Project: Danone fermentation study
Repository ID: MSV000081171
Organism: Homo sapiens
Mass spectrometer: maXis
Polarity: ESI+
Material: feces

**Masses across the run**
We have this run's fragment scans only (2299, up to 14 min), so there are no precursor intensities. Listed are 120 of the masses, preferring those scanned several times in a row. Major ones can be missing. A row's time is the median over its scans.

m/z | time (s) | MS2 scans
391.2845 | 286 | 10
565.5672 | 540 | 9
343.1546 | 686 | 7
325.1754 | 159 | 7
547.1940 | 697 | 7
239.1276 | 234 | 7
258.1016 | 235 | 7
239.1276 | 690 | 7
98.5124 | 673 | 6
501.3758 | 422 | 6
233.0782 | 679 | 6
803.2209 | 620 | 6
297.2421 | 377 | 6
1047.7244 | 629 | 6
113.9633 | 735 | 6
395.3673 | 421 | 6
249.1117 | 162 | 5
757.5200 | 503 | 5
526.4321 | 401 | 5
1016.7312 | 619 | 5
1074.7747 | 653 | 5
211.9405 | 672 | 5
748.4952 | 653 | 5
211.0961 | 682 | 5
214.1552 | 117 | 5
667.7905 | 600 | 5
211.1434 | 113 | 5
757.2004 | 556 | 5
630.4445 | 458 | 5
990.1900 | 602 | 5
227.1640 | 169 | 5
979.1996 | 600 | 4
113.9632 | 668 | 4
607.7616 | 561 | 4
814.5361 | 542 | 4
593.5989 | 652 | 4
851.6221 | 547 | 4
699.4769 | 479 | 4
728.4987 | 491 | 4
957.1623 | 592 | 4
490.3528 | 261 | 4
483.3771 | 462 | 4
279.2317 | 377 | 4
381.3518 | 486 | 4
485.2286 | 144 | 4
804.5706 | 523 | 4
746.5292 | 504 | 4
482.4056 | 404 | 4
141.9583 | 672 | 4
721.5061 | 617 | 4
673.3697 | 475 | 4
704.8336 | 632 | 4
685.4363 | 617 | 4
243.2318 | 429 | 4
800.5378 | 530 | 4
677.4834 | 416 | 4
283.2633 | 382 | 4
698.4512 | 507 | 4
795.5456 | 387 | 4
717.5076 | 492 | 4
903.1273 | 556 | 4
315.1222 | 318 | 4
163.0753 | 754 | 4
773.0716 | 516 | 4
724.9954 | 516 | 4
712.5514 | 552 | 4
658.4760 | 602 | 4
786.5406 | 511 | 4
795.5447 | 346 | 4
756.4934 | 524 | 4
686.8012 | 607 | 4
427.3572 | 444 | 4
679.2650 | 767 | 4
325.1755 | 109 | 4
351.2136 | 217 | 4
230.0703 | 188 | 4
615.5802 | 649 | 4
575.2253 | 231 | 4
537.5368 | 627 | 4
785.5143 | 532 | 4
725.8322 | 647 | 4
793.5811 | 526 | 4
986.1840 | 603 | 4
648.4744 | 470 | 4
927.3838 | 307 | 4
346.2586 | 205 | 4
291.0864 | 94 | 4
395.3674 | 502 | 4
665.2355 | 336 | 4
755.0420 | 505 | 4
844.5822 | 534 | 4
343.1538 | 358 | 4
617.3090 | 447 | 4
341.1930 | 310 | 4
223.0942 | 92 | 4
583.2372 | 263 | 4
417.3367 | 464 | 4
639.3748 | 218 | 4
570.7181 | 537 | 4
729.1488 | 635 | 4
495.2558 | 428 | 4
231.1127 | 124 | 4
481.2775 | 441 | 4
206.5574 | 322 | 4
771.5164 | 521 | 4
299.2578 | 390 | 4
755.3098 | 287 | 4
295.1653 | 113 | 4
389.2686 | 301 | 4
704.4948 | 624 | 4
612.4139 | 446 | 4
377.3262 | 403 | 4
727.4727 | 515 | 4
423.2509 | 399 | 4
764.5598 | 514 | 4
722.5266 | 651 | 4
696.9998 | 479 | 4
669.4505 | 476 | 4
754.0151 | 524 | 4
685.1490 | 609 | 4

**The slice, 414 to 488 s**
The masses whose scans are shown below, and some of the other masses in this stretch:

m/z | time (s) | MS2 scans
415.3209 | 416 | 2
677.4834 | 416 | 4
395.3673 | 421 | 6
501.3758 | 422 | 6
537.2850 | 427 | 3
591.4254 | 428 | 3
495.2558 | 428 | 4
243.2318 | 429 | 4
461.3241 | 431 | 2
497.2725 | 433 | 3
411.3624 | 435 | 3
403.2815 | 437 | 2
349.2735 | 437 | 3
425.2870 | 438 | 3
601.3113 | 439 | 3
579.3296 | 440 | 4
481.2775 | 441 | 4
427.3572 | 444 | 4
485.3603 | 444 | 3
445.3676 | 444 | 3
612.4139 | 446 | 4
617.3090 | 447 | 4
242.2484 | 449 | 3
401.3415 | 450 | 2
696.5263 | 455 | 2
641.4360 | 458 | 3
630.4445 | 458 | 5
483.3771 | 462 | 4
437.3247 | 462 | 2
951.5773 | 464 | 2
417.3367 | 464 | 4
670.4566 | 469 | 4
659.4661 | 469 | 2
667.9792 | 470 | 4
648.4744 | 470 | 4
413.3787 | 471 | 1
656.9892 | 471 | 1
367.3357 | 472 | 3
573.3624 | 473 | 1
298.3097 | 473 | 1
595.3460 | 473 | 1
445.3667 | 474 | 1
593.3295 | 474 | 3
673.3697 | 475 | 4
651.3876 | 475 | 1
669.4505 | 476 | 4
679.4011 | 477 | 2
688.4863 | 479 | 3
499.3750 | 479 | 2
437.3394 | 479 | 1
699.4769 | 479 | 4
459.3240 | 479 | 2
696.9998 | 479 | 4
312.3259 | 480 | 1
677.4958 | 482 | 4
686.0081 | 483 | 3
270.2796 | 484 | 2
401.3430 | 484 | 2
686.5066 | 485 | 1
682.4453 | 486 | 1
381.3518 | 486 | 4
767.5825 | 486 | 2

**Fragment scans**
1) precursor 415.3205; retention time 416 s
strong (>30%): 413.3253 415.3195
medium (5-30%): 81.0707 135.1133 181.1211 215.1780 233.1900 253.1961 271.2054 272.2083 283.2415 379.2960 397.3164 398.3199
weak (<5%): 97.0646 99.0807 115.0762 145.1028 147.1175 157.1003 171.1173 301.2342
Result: Best ion formula, uncertain: C27H43O3+.

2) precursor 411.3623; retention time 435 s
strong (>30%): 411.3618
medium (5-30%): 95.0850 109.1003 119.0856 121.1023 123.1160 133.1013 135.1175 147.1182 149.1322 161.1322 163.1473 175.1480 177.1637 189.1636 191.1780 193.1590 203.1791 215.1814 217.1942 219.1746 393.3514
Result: The ion is C29H47O+. Likely class: Prenol lipids.
Peak assignments: m/z 95.0850 C7H11+; m/z 109.1003 C8H13+; m/z 119.0856 C9H11+; m/z 123.1160 C9H15+; m/z 133.1013 C10H13+; m/z 135.1175 C10H15+; m/z 149.1322 C11H17+; m/z 161.1322 C12H17+; m/z 163.1473 C12H19+; m/z 175.1480 C13H19+; m/z 177.1637 C13H21+; m/z 189.1636 C14H21+; m/z 193.1590 C13H21O+; m/z 203.1791 C15H23+; m/z 217.1942 C16H25+; m/z 219.1746 C15H23O+; m/z 393.3514 C29H45+ (loss of H2O); m/z 411.3618 precursor

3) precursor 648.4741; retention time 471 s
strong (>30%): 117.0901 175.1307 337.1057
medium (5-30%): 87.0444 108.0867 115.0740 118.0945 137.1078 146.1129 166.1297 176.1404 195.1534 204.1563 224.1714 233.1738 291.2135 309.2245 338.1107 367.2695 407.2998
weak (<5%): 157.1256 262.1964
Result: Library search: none. Formula: undetermined. By mass alone: 137.1078 C8H13N2+, 87.0444 C4H7O2+.

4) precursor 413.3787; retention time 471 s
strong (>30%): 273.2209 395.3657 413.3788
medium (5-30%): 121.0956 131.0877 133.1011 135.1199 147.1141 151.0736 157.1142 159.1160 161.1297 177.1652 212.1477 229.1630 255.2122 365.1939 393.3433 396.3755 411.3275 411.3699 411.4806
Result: The ion is C29H49O+.

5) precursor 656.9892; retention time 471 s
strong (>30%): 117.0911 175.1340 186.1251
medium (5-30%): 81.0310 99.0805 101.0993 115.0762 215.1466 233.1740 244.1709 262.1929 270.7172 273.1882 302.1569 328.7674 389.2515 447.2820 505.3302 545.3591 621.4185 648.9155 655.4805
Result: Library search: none. Formula: undetermined. By mass alone: 117.0911 C6H13O2+, 99.0805 C6H11O+.

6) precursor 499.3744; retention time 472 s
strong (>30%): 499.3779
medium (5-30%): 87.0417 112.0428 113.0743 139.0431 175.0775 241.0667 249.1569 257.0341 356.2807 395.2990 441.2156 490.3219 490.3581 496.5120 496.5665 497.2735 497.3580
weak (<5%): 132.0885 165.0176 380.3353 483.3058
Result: Best ion formula, uncertain: C30H52NaO4+. This scan alone may not settle the call.

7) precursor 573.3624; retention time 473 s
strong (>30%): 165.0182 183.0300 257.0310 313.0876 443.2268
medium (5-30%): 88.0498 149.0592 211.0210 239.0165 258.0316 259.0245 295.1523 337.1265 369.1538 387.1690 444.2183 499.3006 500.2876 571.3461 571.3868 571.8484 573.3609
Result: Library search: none. Formula: undetermined.

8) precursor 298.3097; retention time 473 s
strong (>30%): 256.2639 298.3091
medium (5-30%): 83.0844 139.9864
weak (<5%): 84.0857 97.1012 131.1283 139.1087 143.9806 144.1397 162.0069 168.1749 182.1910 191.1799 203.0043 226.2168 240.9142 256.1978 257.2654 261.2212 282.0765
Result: Ion C19H40NO+, likely [M+H]+ of C19H39NO; structure open. This scan alone may not settle the call.
Peak assignments: m/z 97.1012 C7H13+; m/z 182.1910 C12H24N+; m/z 226.2168 C14H28NO+ (loss of C5H12); m/z 256.2639 C16H34NO+ (loss of C3H6); m/z 298.3091 precursor

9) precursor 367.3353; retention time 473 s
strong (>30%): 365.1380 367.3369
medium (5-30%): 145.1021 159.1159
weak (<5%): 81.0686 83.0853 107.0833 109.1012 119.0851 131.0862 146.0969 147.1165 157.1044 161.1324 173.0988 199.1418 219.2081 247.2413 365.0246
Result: The ion is C27H43+. This scan alone may not settle the call. Some main peaks are unassigned, so the spectrum may be mixed.

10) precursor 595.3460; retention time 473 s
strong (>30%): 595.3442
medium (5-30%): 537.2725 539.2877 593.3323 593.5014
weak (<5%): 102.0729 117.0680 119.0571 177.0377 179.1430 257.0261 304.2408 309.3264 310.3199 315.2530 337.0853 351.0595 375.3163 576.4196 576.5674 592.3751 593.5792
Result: Best ion formula, uncertain: C30H52NaO10+. This ion alone may not settle the call.

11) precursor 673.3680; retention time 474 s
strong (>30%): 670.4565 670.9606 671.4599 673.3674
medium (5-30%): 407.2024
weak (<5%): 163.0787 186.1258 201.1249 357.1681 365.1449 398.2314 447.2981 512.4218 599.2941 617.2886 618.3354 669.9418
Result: Best ion formula, uncertain: C39H54NaO8+. This ion alone may not settle the call. Some main peaks are unassigned, so the spectrum may be mixed.

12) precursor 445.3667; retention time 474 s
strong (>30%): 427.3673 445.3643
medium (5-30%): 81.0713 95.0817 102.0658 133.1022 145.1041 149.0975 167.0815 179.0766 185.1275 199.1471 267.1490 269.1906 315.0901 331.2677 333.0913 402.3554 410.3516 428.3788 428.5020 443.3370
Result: The ion is C29H49O3+. This scan alone may not settle the call.

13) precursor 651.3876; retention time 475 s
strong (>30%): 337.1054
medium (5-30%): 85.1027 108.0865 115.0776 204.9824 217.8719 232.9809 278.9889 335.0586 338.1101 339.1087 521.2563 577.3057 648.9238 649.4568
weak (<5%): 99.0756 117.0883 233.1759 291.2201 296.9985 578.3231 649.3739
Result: Best ion formula, uncertain: C39H55O8+.
Peak assignments: m/z 337.1054 C20H17O5+

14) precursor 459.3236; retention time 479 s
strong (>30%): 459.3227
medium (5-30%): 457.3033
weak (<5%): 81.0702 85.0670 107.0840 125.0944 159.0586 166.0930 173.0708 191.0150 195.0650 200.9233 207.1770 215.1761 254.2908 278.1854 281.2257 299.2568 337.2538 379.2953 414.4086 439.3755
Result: Best ion formula, uncertain: C30H44NaO2+. This ion alone may not settle the call.

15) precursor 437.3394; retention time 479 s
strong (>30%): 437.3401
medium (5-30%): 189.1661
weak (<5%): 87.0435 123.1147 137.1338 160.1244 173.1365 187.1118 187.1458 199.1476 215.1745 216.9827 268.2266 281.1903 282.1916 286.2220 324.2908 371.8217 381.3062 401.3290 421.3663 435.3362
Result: Best ion formula, uncertain: C30H45O2+. This scan alone may not settle the call.

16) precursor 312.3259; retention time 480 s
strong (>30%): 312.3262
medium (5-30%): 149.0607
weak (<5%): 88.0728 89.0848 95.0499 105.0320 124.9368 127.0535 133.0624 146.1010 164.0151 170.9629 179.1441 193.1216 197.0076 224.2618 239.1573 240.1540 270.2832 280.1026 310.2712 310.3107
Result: Best ion formula, uncertain: C20H42NO+.

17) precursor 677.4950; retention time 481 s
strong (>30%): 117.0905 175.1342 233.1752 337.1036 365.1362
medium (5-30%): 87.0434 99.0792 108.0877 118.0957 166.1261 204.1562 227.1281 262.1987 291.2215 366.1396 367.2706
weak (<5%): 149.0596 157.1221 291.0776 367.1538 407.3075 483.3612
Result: Best ion formula, uncertain: C40H69O8+. This scan alone may not settle the call.

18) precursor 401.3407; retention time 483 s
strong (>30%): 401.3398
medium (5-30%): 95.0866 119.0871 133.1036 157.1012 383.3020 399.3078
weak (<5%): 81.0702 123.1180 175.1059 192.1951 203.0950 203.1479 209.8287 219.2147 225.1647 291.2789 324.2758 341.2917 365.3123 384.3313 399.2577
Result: Best ion formula, uncertain: C27H45O2+.

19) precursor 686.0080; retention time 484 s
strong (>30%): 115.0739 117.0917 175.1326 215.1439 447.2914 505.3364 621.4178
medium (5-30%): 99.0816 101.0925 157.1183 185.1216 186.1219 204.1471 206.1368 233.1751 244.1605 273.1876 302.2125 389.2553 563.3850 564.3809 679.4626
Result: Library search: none. Formula: undetermined. By mass alone: 117.0917 C6H13O2+.

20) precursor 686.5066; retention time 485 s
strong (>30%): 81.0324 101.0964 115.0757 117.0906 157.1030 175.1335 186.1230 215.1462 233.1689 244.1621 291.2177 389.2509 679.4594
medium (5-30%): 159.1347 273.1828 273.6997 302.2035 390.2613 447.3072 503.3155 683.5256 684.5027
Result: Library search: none. Formula: undetermined. By mass alone: 115.0757 C6H11O2+, 101.0964 C6H13O+.

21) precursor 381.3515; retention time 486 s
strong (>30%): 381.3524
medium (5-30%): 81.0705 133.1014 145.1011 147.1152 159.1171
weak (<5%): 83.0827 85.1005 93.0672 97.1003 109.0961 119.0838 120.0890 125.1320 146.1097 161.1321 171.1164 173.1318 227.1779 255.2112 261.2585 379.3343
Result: Best ion formula, uncertain: C28H45+.
Peak assignments: m/z 81.0705 C6H9+; m/z 85.1005 C6H13+; m/z 97.1003 C7H13+; m/z 125.1320 C9H17+; m/z 133.1014 C10H13+; m/z 145.1011 C11H13+; m/z 146.1097 C11H14+•; m/z 159.1171 C12H15+; m/z 161.1321 C12H17+; m/z 171.1164 C13H15+; m/z 173.1318 C13H17+; m/z 227.1779 C17H23+; m/z 255.2112 C19H27+; m/z 261.2585 C19H33+; m/z 381.3524 precursor

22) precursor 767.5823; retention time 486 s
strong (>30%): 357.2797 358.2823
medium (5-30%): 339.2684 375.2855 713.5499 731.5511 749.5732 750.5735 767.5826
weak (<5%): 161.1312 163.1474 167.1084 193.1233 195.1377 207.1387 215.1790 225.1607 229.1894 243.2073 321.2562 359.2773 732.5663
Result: Ion C48H79O7+, likely [M+H]+ of C48H78O7; structure open. Likely class: Steroids and steroid derivatives.
Possible structures for C48H78O7 [M+H]+ (probability): CC(CCC(=O)OC1CCC2(C)C(C1)CC(O)C1C2CCC2(C)C(C(C)CCC(=O)O)CCC12)C1CCC2C3C(O)CC4CC(O)CCC4(C)C3CCC12C 0.12; CC(CCC(=O)OC1CCC2(C)C(CCC3C2CC(O)C2(C)C(C(C)CCC(=O)O)CCC32)C1)C1CCC2C3CCC4CC(O)CCC4(C)C3CC(O)C12C 0.08; CC(CCC(=O)O)C1CCC2C3C(O)CC4CC(OC(=O)CCC(C)C5CCC6C7CCC8CC(O)CCC8(C)C7CC(O)C56C)CCC4(C)C3CCC12C 0.03; CC(CCC(=O)OC1CCC2(C)C(C1)CC(O)C1C2CCC2(C)C(C(C)CCC(=O)O)CCC12)C1CCC2C3CC(O)C4CC(O)CCC4(C)C3CCC12C 0.03; CC(CCC(=O)OC1CC2CC(O)CCC2(C)C2CCC3(C)C(C(C)CCC(=O)O)CCC3C12)C1CCC2C3C(O)CC4CC(O)CCC4(C)C3CCC12C 0.03; none of these 0.71
Peak assignments: m/z 339.2684 C24H35O+; m/z 357.2797 C24H37O2+; m/z 713.5499 C48H73O4+ (loss of 3 H2O); m/z 749.5732 C48H77O6+ (loss of H2O); m/z 767.5826 precursor

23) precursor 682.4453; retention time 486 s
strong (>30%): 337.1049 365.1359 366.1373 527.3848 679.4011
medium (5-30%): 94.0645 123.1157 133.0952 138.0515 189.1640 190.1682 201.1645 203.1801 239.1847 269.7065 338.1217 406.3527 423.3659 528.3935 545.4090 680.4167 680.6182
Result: Best ion formula, uncertain: C44H60NO5+.
Possible structures for C44H56O5 [M+NH4]+ (probability): CC1(COC(=O)c2ccccc2)CCC2(C)CCC3(C)C4=CCC5C(C)(CCC(OC(=O)c6ccc(O)cc6)C5(C)C)C4=CCC3(C)C2C1 0.20; none of these 0.80
Peak assignments: m/z 123.1157 C9H15+; m/z 189.1640 C14H21+; m/z 201.1645 C15H21+; m/z 203.1801 C15H23+; m/z 337.1049 C20H17O5+; m/z 365.1359 C22H21O5+; m/z 406.3527 C22H48NO5+; m/z 527.3848 C37H51O2+; m/z 528.3935 C37H52O2+•

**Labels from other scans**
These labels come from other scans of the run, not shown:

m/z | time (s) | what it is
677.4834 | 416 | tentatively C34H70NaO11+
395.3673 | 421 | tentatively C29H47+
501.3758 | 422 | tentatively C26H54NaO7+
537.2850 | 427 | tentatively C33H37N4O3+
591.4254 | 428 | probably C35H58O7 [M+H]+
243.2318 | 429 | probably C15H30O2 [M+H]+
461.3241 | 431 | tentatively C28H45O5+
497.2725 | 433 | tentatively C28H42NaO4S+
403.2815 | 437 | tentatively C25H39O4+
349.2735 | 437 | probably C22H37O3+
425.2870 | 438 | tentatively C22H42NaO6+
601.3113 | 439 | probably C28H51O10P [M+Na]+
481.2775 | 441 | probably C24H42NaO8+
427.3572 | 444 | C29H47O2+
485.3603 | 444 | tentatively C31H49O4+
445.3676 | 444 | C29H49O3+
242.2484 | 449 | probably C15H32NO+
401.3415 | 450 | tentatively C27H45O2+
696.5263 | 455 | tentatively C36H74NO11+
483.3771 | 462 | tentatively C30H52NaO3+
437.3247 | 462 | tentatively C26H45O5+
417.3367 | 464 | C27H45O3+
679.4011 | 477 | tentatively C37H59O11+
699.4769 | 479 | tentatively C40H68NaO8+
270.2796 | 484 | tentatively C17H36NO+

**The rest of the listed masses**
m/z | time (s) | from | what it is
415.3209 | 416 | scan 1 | tentatively C27H43O3+
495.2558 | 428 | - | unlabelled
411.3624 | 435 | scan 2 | C29H47O+
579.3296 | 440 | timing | probably [M+H]+ of the molecule that gives 601.3113 (C28H51O10P)
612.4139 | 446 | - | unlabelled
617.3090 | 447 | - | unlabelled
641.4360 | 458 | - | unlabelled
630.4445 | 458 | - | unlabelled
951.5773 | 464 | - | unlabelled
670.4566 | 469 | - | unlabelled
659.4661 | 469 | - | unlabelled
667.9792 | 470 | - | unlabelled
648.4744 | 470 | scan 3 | unlabelled
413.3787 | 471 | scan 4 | probably C29H49O+
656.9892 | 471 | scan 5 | unlabelled
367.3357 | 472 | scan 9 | probably C27H43+ (the spectrum may be mixed)
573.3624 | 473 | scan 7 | unlabelled
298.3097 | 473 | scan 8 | probably C19H39NO [M+H]+
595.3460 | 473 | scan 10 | tentatively C30H52NaO10+
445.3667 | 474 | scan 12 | probably C29H49O3+
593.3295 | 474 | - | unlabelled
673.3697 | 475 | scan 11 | tentatively C39H54NaO8+ (the spectrum may be mixed)
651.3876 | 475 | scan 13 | tentatively C39H55O8+
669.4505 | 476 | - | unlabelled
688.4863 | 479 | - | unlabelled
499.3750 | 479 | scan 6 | tentatively C30H52NaO4+
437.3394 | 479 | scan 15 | tentatively C30H45O2+
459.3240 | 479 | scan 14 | tentatively C30H44NaO2+
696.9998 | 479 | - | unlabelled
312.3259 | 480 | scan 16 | tentatively C20H42NO+
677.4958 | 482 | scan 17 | tentatively C40H69O8+
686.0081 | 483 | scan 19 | unlabelled
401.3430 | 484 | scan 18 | tentatively C27H45O2+
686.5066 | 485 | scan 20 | unlabelled
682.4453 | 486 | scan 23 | tentatively C44H60NO5+
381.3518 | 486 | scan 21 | tentatively C28H45+
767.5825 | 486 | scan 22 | probably C48H78O7 [M+H]+

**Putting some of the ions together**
- At 439 s, 2 masses probably come from one molecule, C28H51O10P: 601.3113 [M+Na]+ and 579.3296 [M+H]+.